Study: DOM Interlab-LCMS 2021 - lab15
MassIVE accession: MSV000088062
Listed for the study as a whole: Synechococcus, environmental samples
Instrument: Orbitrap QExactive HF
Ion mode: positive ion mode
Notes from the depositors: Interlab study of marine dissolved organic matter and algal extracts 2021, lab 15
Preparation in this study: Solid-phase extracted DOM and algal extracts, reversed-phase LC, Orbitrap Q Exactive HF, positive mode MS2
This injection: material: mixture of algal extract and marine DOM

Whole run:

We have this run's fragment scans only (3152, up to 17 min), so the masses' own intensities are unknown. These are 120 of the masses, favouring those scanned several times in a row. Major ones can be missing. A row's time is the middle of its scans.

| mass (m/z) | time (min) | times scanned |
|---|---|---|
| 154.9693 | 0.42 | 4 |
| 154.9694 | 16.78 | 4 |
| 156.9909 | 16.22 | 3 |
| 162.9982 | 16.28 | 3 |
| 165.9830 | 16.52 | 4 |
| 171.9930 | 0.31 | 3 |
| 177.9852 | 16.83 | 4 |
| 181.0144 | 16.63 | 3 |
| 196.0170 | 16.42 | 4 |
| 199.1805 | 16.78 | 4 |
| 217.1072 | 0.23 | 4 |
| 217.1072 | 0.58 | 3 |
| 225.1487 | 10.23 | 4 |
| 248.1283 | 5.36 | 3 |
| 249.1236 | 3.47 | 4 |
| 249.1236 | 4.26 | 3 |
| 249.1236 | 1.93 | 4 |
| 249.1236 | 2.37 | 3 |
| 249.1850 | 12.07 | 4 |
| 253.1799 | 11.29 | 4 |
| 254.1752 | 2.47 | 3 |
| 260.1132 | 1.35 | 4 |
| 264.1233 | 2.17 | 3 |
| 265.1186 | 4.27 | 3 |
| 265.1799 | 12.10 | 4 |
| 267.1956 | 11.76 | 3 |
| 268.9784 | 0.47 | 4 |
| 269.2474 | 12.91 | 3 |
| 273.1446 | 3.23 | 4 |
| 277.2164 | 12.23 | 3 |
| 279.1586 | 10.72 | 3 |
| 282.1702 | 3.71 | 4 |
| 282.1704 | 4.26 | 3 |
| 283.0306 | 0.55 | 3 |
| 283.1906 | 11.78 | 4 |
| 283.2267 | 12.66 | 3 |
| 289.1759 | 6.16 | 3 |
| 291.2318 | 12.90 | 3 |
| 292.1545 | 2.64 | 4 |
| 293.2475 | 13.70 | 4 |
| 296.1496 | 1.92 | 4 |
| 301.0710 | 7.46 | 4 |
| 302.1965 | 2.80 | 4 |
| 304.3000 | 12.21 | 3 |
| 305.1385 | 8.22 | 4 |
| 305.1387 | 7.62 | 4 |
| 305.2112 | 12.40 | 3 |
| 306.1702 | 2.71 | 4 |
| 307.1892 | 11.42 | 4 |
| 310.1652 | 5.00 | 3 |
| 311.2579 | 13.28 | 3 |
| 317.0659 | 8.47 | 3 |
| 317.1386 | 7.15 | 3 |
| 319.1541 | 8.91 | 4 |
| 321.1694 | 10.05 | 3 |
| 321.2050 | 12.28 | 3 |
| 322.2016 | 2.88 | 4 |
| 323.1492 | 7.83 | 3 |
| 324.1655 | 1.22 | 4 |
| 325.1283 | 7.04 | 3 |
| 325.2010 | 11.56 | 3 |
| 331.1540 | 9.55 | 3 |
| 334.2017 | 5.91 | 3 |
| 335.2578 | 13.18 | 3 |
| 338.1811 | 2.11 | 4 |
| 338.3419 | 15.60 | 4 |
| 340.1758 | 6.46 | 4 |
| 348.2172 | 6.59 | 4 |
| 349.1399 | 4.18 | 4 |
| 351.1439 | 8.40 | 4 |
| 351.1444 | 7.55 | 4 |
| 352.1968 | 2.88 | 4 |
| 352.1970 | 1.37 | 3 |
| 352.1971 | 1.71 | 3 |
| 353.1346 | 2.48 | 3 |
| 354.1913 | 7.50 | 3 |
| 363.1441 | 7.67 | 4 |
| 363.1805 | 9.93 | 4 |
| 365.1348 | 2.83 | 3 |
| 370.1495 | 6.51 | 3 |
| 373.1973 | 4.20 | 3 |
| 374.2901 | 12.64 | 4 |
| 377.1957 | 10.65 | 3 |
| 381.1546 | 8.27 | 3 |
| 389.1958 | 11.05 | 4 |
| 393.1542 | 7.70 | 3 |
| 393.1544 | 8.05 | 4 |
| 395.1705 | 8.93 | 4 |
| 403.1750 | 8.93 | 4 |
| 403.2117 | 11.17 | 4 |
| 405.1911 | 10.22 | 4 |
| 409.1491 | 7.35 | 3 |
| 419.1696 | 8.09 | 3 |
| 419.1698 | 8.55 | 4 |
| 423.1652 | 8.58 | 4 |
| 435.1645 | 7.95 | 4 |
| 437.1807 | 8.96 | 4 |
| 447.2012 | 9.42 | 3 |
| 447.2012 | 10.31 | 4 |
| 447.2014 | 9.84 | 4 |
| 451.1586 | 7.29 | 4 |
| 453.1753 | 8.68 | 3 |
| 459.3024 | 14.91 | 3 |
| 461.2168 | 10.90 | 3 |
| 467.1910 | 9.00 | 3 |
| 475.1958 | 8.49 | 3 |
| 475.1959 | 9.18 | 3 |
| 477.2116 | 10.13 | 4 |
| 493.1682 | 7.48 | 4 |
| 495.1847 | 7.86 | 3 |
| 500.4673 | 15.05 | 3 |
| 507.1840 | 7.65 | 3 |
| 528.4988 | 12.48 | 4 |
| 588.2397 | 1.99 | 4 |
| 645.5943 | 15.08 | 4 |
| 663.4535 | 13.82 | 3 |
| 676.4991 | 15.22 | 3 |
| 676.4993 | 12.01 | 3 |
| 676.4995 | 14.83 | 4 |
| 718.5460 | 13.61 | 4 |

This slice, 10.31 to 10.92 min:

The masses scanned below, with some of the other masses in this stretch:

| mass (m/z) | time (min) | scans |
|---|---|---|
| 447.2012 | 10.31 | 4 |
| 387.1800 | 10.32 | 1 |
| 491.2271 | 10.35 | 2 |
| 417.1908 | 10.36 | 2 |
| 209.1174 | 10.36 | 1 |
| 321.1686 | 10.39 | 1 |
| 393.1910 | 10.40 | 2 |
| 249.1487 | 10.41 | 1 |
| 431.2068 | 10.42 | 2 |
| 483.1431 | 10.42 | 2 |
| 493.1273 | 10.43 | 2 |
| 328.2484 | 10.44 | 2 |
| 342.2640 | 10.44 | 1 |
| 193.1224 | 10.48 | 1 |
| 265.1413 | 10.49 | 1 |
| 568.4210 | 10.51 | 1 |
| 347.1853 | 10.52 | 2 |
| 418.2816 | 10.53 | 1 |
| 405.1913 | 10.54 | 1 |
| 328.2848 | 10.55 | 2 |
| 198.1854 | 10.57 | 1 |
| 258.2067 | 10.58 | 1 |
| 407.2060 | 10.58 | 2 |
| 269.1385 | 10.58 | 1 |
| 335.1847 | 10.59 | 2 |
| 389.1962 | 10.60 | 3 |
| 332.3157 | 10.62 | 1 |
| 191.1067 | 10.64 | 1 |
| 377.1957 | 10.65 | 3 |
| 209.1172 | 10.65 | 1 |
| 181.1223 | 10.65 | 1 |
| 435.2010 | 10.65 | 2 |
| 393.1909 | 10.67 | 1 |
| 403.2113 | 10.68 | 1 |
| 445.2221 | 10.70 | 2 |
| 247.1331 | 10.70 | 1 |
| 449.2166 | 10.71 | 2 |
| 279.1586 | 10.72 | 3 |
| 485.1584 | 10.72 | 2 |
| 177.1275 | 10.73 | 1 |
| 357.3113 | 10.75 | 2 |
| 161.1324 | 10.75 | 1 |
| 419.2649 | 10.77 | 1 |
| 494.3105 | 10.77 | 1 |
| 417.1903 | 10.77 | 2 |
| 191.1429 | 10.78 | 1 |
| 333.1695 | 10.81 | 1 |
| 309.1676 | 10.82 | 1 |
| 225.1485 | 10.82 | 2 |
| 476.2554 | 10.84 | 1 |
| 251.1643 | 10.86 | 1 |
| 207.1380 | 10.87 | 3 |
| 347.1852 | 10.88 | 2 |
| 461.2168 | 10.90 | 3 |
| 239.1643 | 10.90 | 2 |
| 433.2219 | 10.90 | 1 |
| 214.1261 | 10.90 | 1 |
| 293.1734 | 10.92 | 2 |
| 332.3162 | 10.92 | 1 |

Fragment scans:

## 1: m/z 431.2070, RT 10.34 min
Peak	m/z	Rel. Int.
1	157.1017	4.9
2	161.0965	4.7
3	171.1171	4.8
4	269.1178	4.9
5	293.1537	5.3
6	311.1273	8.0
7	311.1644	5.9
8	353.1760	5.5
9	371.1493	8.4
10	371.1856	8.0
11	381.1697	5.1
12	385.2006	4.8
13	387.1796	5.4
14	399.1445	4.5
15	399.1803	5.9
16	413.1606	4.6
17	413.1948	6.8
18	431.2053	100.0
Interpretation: Assigned ions: 399.1803 C23H27O6+, 371.1856 C22H27O5+, 371.1493 C21H23O6+, 353.1760 C22H25O4+, 311.1644 C20H23O3+, 293.1537 C20H21O2+. Composition C24H31O7+; not identified further. Estimated probability 0.97.
Possible structures for C24H30O7 [M+H]+ (probability): COC(=O)C1CC23OC2C(=O)CCC3(C)C23OC2CC2(C)C(CCC24CCC(=O)O4)C13 0.15 | CC1OC2OC(=O)C3(C)CC4=C(CO)C5=C(CCC4(C)C(C1=O)C23)C(C)(C)OC(=O)C5 0.09 | COC(=O)C1C(O)C2=CC(=O)CCC2(C)C23OC2CC2(C)C(CCC24CCC(=O)O4)C13 0.08 | COC(=O)C1CC2=CC(=O)CCC2(C)C23OC2CC2(C)C(CCC24CC(O)C(=O)O4)C13 0.06 | COC(=O)C1CC2=COC(=O)CCC2(C)C23OC2CC2(C)C(CCC24CCC(=O)O4)C13 0.03 | not listed 0.59

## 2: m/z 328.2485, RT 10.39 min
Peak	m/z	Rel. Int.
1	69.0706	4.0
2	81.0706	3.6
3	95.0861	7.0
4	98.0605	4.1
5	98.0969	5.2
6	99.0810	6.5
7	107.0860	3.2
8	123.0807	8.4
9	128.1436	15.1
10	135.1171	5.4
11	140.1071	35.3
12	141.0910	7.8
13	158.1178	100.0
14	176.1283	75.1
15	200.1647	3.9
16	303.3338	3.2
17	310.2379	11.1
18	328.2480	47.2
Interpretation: Fragment formulas: 310.2379 C18H32NO3+, 176.1283 C8H18NO3+, 158.1178 C8H16NO2+, 140.1071 C8H14NO+. Level 3: C18H33NO4 | [M+H]+ | C1(=O)CC(O)C(CC(C)C)NC(=O)CCCCCCCC(C)O1 or isomer

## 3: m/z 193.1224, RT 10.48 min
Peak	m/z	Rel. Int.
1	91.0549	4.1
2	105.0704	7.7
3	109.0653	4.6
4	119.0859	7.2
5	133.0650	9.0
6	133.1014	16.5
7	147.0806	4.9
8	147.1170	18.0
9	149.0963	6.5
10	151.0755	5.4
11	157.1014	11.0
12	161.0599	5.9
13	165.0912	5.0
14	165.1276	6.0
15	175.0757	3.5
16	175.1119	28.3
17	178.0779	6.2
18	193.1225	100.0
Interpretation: Fragment formulas: 175.1119 C12H15O+, 157.1014 C12H13+, 147.1170 C11H15+, 133.1014 C10H13+. Composition C12H17O2+; not identified further. Estimated probability 1.00.

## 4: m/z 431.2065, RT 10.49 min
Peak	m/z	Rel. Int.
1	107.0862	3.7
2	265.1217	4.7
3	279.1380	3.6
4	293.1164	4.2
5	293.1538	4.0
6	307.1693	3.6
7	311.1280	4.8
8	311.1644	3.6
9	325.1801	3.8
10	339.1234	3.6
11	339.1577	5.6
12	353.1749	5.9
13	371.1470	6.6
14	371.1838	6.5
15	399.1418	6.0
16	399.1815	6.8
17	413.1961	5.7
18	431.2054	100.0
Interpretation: Peaks explained: 399.1815 C23H27O6+, 353.1749 C22H25O4+. Composition C24H31O7+; not identified further. Estimated probability 0.98.

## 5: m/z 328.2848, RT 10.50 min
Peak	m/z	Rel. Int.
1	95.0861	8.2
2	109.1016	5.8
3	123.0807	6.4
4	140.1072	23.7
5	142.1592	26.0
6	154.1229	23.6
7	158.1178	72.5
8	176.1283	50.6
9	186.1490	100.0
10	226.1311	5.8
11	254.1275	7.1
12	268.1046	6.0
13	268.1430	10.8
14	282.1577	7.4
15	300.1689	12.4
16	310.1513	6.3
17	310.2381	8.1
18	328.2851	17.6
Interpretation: Fragments: 186.1490 C10H20NO2+, 176.1283 C8H18NO3+, 158.1178 C8H16NO2+, 154.1229 C9H16NO+, 142.1592 C9H20N+, 140.1072 C8H14NO+. Composition C19H38NO3+; not identified further. Estimated probability 0.97.

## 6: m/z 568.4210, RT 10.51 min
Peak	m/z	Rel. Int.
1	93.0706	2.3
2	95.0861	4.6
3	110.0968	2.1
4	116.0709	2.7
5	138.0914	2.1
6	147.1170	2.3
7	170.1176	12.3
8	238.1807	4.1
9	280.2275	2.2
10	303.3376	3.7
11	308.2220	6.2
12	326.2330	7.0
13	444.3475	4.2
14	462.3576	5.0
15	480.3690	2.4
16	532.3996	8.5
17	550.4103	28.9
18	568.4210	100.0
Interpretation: Peaks explained: 550.4103 C32H56NO6+, 170.1176 C9H16NO2+. Composition C32H58NO7+; not identified further. Estimated probability 0.99.

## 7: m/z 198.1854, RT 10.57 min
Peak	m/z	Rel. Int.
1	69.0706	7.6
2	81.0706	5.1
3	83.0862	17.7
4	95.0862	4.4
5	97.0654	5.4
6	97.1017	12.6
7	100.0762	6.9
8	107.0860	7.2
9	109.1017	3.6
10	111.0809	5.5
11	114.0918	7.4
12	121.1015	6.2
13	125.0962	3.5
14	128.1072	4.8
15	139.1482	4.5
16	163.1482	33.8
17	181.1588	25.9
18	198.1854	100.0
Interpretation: Peaks explained: 181.1588 C12H21O+, 163.1482 C12H19+, 114.0918 C6H12NO+, 97.1017 C7H13+, 83.0862 C6H11+, 69.0706 C5H9+. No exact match. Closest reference: 12-Hydroxy lauric acid, O=C(O)CCCCCCCCCCCO ([M+H-H2O]+ 199.1693), shifted by -0.9840 (+HN -O). 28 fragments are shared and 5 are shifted. Ion formula C12H24NO+. Suggests O replaced by NH (such as acid to amide).

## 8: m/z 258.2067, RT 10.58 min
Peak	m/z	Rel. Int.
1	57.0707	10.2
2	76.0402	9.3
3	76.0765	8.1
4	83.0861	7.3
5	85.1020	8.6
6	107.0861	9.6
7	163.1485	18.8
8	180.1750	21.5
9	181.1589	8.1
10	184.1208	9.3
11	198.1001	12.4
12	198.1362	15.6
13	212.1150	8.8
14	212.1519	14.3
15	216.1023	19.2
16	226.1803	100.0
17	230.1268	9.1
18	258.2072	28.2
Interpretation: C14H28NO3+; most likely C14H27NO3 as [M+H]+. No structure assigned. Estimated probability 0.91.

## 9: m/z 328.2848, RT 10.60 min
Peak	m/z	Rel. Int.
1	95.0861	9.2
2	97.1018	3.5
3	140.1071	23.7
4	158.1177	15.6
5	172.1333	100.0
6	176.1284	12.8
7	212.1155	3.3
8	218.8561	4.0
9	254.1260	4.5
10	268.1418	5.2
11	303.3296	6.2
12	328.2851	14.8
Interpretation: Assigned product ions: 176.1284 C8H18NO3+, 172.1333 C9H18NO2+, 158.1177 C8H16NO2+, 140.1071 C8H14NO+. Composition C19H38NO3+; not identified further. Estimated probability 1.00.

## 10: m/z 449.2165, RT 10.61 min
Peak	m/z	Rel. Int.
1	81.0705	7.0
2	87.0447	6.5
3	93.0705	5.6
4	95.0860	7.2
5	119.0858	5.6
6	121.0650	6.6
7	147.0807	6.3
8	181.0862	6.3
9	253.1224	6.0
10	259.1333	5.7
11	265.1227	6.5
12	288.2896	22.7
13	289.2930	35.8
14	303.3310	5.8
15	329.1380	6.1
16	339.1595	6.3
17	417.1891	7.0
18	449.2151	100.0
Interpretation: Small ions: 121.0650 C8H9O+, 95.0860 C7H11+, 93.0705 C7H9+, 87.0447 C4H7O2+, 81.0705 C6H9+.

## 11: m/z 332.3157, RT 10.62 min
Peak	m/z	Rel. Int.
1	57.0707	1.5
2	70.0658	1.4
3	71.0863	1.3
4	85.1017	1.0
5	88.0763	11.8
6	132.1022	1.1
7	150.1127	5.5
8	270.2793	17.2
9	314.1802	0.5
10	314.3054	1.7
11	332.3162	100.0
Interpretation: C19H42NO3+; most likely C19H41NO3 as [M+H]+. No structure assigned. Estimated probability 0.88.
Possible structures for C19H41NO3 [M+H]+ (probability): CCCCCCCCCCCCCN(CCO)CCOCCO (in silico) 0.20 | not listed 0.80

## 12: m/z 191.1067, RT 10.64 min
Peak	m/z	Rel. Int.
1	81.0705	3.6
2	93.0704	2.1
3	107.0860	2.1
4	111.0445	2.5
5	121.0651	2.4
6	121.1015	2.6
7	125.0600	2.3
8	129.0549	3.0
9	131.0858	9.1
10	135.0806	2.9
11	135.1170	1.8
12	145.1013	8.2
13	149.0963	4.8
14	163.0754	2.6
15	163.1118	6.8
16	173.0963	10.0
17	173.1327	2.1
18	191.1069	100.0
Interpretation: Fragments: 173.0963 C12H13O+, 163.1118 C11H15O+, 145.1013 C11H13+, 131.0858 C10H11+. Composition C12H15O2+; not identified further. Estimated probability 1.00.

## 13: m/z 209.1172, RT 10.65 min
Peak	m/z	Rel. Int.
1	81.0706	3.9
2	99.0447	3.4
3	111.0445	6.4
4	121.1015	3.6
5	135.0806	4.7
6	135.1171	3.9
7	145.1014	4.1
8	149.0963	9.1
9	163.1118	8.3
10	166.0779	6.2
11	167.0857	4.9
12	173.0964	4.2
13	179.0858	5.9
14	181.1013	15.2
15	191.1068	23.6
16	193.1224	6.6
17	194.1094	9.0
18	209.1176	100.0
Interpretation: Fragments: 191.1068 C12H15O2+, 163.1118 C11H15O+, 149.0963 C10H13O+, 111.0445 C6H7O2+. Composition C12H17O3+; not identified further. Estimated probability 1.00.

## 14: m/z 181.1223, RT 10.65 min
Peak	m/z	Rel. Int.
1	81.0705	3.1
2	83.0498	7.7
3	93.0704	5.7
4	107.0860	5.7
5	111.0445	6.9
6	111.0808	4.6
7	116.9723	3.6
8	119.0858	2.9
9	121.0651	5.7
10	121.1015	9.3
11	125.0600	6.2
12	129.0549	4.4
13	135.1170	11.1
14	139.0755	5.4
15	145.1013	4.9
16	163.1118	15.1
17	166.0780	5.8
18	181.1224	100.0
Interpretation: Peaks explained: 163.1118 C11H15O+, 135.1170 C10H15+, 121.1015 C9H13+. Composition C11H17O2+; not identified further. Estimated probability 1.00.
Possible structures for C11H16O2 [M+H]+ (probability): Dihydroactinidiolide, CC1(C)CCCC2(C)OC(=O)C=C12 0.16 | not listed 0.84

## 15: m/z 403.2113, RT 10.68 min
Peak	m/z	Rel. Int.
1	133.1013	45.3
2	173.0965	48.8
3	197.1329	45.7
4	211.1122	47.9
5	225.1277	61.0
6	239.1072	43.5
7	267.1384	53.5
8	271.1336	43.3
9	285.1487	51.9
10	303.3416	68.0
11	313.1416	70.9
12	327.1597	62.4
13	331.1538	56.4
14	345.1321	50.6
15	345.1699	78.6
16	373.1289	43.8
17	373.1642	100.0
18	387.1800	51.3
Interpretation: C23H31O6+; most likely C23H30O6 as [M+H]+. No structure assigned. Estimated probability 0.85.
Possible structures for C23H30O6 [M+H]+ (probability): Cortisone acetate, CC(=O)OCC(=O)C1(O)CCC2C3CCC4=CC(=O)CCC4(C)C3C(=O)CC21C 0.29 | not listed 0.71

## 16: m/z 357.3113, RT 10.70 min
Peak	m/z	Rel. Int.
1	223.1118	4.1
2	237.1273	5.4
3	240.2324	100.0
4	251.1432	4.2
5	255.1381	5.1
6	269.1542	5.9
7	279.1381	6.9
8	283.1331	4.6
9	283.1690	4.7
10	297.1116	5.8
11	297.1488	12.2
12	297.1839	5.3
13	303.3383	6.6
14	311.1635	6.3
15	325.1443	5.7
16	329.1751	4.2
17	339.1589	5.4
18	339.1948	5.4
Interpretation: C20H41N2O3+; most likely C20H40N2O3 as [M+H]+. No structure assigned. Estimated probability 0.84.

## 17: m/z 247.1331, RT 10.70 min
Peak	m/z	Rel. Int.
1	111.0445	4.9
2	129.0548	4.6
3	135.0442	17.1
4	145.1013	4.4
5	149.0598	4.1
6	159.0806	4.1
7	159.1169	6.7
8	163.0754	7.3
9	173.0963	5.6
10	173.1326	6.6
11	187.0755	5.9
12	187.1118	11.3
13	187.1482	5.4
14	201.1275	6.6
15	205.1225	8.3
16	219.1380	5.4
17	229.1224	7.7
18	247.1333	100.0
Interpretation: Assigned product ions: 229.1224 C15H17O2+, 205.1225 C13H17O2+, 187.1118 C13H15O+, 163.0754 C10H11O2+, 159.1169 C12H15+, 135.0442 C8H7O2+. Composition C15H19O3+; not identified further. Estimated probability 1.00.

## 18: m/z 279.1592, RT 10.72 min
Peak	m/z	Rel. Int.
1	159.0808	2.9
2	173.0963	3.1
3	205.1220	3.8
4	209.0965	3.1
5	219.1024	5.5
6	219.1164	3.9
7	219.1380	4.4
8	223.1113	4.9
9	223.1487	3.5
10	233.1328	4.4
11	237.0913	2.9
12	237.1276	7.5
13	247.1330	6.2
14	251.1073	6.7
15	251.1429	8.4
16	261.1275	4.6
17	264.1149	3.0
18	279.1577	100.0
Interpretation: Losses from the precursor: CH4O to 247.1330, C2H4O2 to 219.1380.

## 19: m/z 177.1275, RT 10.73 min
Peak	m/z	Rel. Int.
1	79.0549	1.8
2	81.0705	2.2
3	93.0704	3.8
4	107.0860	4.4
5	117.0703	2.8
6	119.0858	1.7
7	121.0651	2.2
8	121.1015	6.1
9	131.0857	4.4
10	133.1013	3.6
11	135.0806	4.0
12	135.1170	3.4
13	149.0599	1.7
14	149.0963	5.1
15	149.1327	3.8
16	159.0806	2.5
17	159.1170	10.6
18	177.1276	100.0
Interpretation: Fragment formulas: 159.1170 C12H15+, 149.0963 C10H13O+, 121.1015 C9H13+. Composition C12H17O+; not identified further. Estimated probability 1.00.

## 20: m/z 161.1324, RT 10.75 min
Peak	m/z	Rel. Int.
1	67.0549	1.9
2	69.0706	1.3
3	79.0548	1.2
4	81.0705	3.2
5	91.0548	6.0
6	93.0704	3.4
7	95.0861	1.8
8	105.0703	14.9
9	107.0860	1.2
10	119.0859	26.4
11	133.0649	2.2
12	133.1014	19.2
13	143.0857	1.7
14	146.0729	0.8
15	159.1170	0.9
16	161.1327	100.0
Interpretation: Peaks explained: 133.1014 C10H13+, 119.0859 C9H11+. Composition C12H17+; not identified further. Estimated probability 0.99.

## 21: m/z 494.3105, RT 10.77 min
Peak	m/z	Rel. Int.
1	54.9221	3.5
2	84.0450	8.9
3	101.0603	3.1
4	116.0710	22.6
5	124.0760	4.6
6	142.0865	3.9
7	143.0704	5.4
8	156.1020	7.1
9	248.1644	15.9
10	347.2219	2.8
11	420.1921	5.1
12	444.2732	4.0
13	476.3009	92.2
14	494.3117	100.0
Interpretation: Fragment formulas: 476.3009 C27H42NO6+, 116.0710 C5H10NO2+. Composition C27H44NO7+; not identified further. Estimated probability 1.00.

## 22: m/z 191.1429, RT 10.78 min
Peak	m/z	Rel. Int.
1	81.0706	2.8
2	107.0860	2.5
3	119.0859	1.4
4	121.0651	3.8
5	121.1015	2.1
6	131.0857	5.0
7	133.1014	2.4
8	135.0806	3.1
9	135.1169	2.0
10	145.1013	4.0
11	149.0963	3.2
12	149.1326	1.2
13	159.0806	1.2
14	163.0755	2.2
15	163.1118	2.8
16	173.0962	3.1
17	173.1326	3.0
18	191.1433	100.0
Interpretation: Peaks explained: 173.1326 C13H17+, 149.0963 C10H13O+, 145.1013 C11H13+, 135.0806 C9H11O+, 131.0857 C10H11+, 121.0651 C8H9O+. Composition C13H19O+; not identified further. Estimated probability 0.99.

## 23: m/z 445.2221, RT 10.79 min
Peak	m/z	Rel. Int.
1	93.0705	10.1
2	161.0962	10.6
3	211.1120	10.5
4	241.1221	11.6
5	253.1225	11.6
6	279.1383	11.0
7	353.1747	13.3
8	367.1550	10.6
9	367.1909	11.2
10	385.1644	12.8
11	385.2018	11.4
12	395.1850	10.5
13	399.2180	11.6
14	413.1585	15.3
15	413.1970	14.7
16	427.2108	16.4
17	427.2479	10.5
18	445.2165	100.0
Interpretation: Peaks explained: 413.1970 C24H29O6+, 353.1747 C22H25O4+. Composition C25H33O7+; not identified further. Estimated probability 0.99.

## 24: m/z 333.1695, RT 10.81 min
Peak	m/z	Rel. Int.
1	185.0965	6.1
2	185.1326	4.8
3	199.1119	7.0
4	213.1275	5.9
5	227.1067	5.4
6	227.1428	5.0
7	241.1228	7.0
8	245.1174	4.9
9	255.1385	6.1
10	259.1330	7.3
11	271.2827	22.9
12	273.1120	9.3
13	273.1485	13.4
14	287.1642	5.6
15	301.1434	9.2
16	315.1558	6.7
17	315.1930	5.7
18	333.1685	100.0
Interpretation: Losses from the precursor: CH4O to 301.1434, CH2O2 to 287.1642, C2H4O2 to 273.1485.

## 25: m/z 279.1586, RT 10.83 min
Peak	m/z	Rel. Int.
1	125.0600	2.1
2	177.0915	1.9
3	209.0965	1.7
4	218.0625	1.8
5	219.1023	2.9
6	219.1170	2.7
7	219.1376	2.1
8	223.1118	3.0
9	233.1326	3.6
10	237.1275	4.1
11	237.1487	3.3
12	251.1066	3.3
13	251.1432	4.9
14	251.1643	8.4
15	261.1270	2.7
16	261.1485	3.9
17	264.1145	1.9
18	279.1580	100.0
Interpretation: Losses from the precursor: H2O to 261.1485, CO to 251.1643, C2H2O to 237.1487, C2H4O2 to 219.1376. Small ions: 125.0600 C7H9O2+.

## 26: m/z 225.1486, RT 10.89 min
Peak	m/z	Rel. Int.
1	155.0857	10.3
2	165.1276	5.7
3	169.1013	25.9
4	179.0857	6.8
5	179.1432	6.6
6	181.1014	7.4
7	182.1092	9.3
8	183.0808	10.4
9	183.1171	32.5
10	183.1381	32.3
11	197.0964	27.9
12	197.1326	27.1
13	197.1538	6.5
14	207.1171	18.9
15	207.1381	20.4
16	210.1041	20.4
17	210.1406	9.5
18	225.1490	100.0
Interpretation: Fragments: 207.1381 C13H19O2+, 183.1381 C11H19O2+, 155.0857 C12H11+. C13H21O3+; most likely C13H20O3 as [M+H]+. No structure assigned.

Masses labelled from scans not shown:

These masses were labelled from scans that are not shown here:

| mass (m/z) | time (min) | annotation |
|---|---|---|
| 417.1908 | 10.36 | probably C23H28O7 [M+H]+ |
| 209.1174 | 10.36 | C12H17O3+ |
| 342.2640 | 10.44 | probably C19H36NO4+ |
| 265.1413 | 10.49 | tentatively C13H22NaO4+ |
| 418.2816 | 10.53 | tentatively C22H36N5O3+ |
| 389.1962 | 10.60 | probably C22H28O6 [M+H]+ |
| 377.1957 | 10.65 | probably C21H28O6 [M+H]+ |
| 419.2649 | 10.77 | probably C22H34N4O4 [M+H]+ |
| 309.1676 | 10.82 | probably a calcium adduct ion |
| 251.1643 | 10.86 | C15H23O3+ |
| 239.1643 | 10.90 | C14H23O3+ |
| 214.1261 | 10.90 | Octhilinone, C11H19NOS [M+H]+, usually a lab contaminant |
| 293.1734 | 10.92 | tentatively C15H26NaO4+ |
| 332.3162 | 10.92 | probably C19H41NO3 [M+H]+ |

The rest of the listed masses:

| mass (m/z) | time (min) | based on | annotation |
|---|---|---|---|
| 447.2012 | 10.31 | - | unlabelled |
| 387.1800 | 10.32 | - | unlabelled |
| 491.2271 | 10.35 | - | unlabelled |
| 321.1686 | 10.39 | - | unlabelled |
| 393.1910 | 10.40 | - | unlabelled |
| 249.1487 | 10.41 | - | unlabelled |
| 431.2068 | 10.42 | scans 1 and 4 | C24H31O7+ |
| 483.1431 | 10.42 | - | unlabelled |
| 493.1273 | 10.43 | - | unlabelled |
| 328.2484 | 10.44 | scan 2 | tentatively CC(C)CC1NC(=O)CCCCCCCC(C)OC(=O)CC1O or an isomer, C18H33NO4 [M+H]+ |
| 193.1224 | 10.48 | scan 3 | C12H17O2+ |
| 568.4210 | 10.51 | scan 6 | C32H58NO7+ |
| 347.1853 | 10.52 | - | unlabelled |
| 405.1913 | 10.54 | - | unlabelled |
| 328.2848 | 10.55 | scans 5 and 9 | C19H38NO3+ |
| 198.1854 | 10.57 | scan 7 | C12H24NO+ |
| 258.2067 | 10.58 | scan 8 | probably C14H27NO3 [M+H]+ |
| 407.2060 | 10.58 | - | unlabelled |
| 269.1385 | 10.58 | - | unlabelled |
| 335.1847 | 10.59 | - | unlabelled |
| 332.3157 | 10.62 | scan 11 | probably C19H41NO3 [M+H]+ |
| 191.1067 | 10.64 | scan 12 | C12H15O2+ |
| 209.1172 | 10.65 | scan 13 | C12H17O3+ |
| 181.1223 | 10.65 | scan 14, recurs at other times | C11H17O2+ (perhaps background, or a peak's tail) |
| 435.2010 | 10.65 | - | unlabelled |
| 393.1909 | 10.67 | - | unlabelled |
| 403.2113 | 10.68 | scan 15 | probably C23H30O6 [M+H]+ |
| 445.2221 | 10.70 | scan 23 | C25H33O7+ |
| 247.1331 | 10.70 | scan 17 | C15H19O3+ |
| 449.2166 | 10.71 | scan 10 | unlabelled |
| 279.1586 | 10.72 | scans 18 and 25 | unlabelled |
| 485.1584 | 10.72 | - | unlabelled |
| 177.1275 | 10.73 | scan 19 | C12H17O+ |
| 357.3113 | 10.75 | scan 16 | probably C20H40N2O3 [M+H]+ |
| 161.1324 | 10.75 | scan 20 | C12H17+ |
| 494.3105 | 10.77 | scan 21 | C27H44NO7+ |
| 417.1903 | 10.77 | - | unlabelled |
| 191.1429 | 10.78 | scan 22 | C13H19O+ |
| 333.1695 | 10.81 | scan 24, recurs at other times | unlabelled (perhaps background, or a peak's tail) |
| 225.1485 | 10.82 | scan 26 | probably C13H20O3 [M+H]+ |
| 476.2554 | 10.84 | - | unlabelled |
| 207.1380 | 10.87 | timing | probably [M+H-H2O]+ of the molecule that gives 225.1485 (C13H20O3) |
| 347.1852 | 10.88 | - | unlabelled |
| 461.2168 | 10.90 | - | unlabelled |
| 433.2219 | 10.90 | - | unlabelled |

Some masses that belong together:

- At 10.82 min, 2 masses probably come from one molecule, C13H20O3: 225.1485 [M+H]+ and 207.1380 [M+H-H2O]+.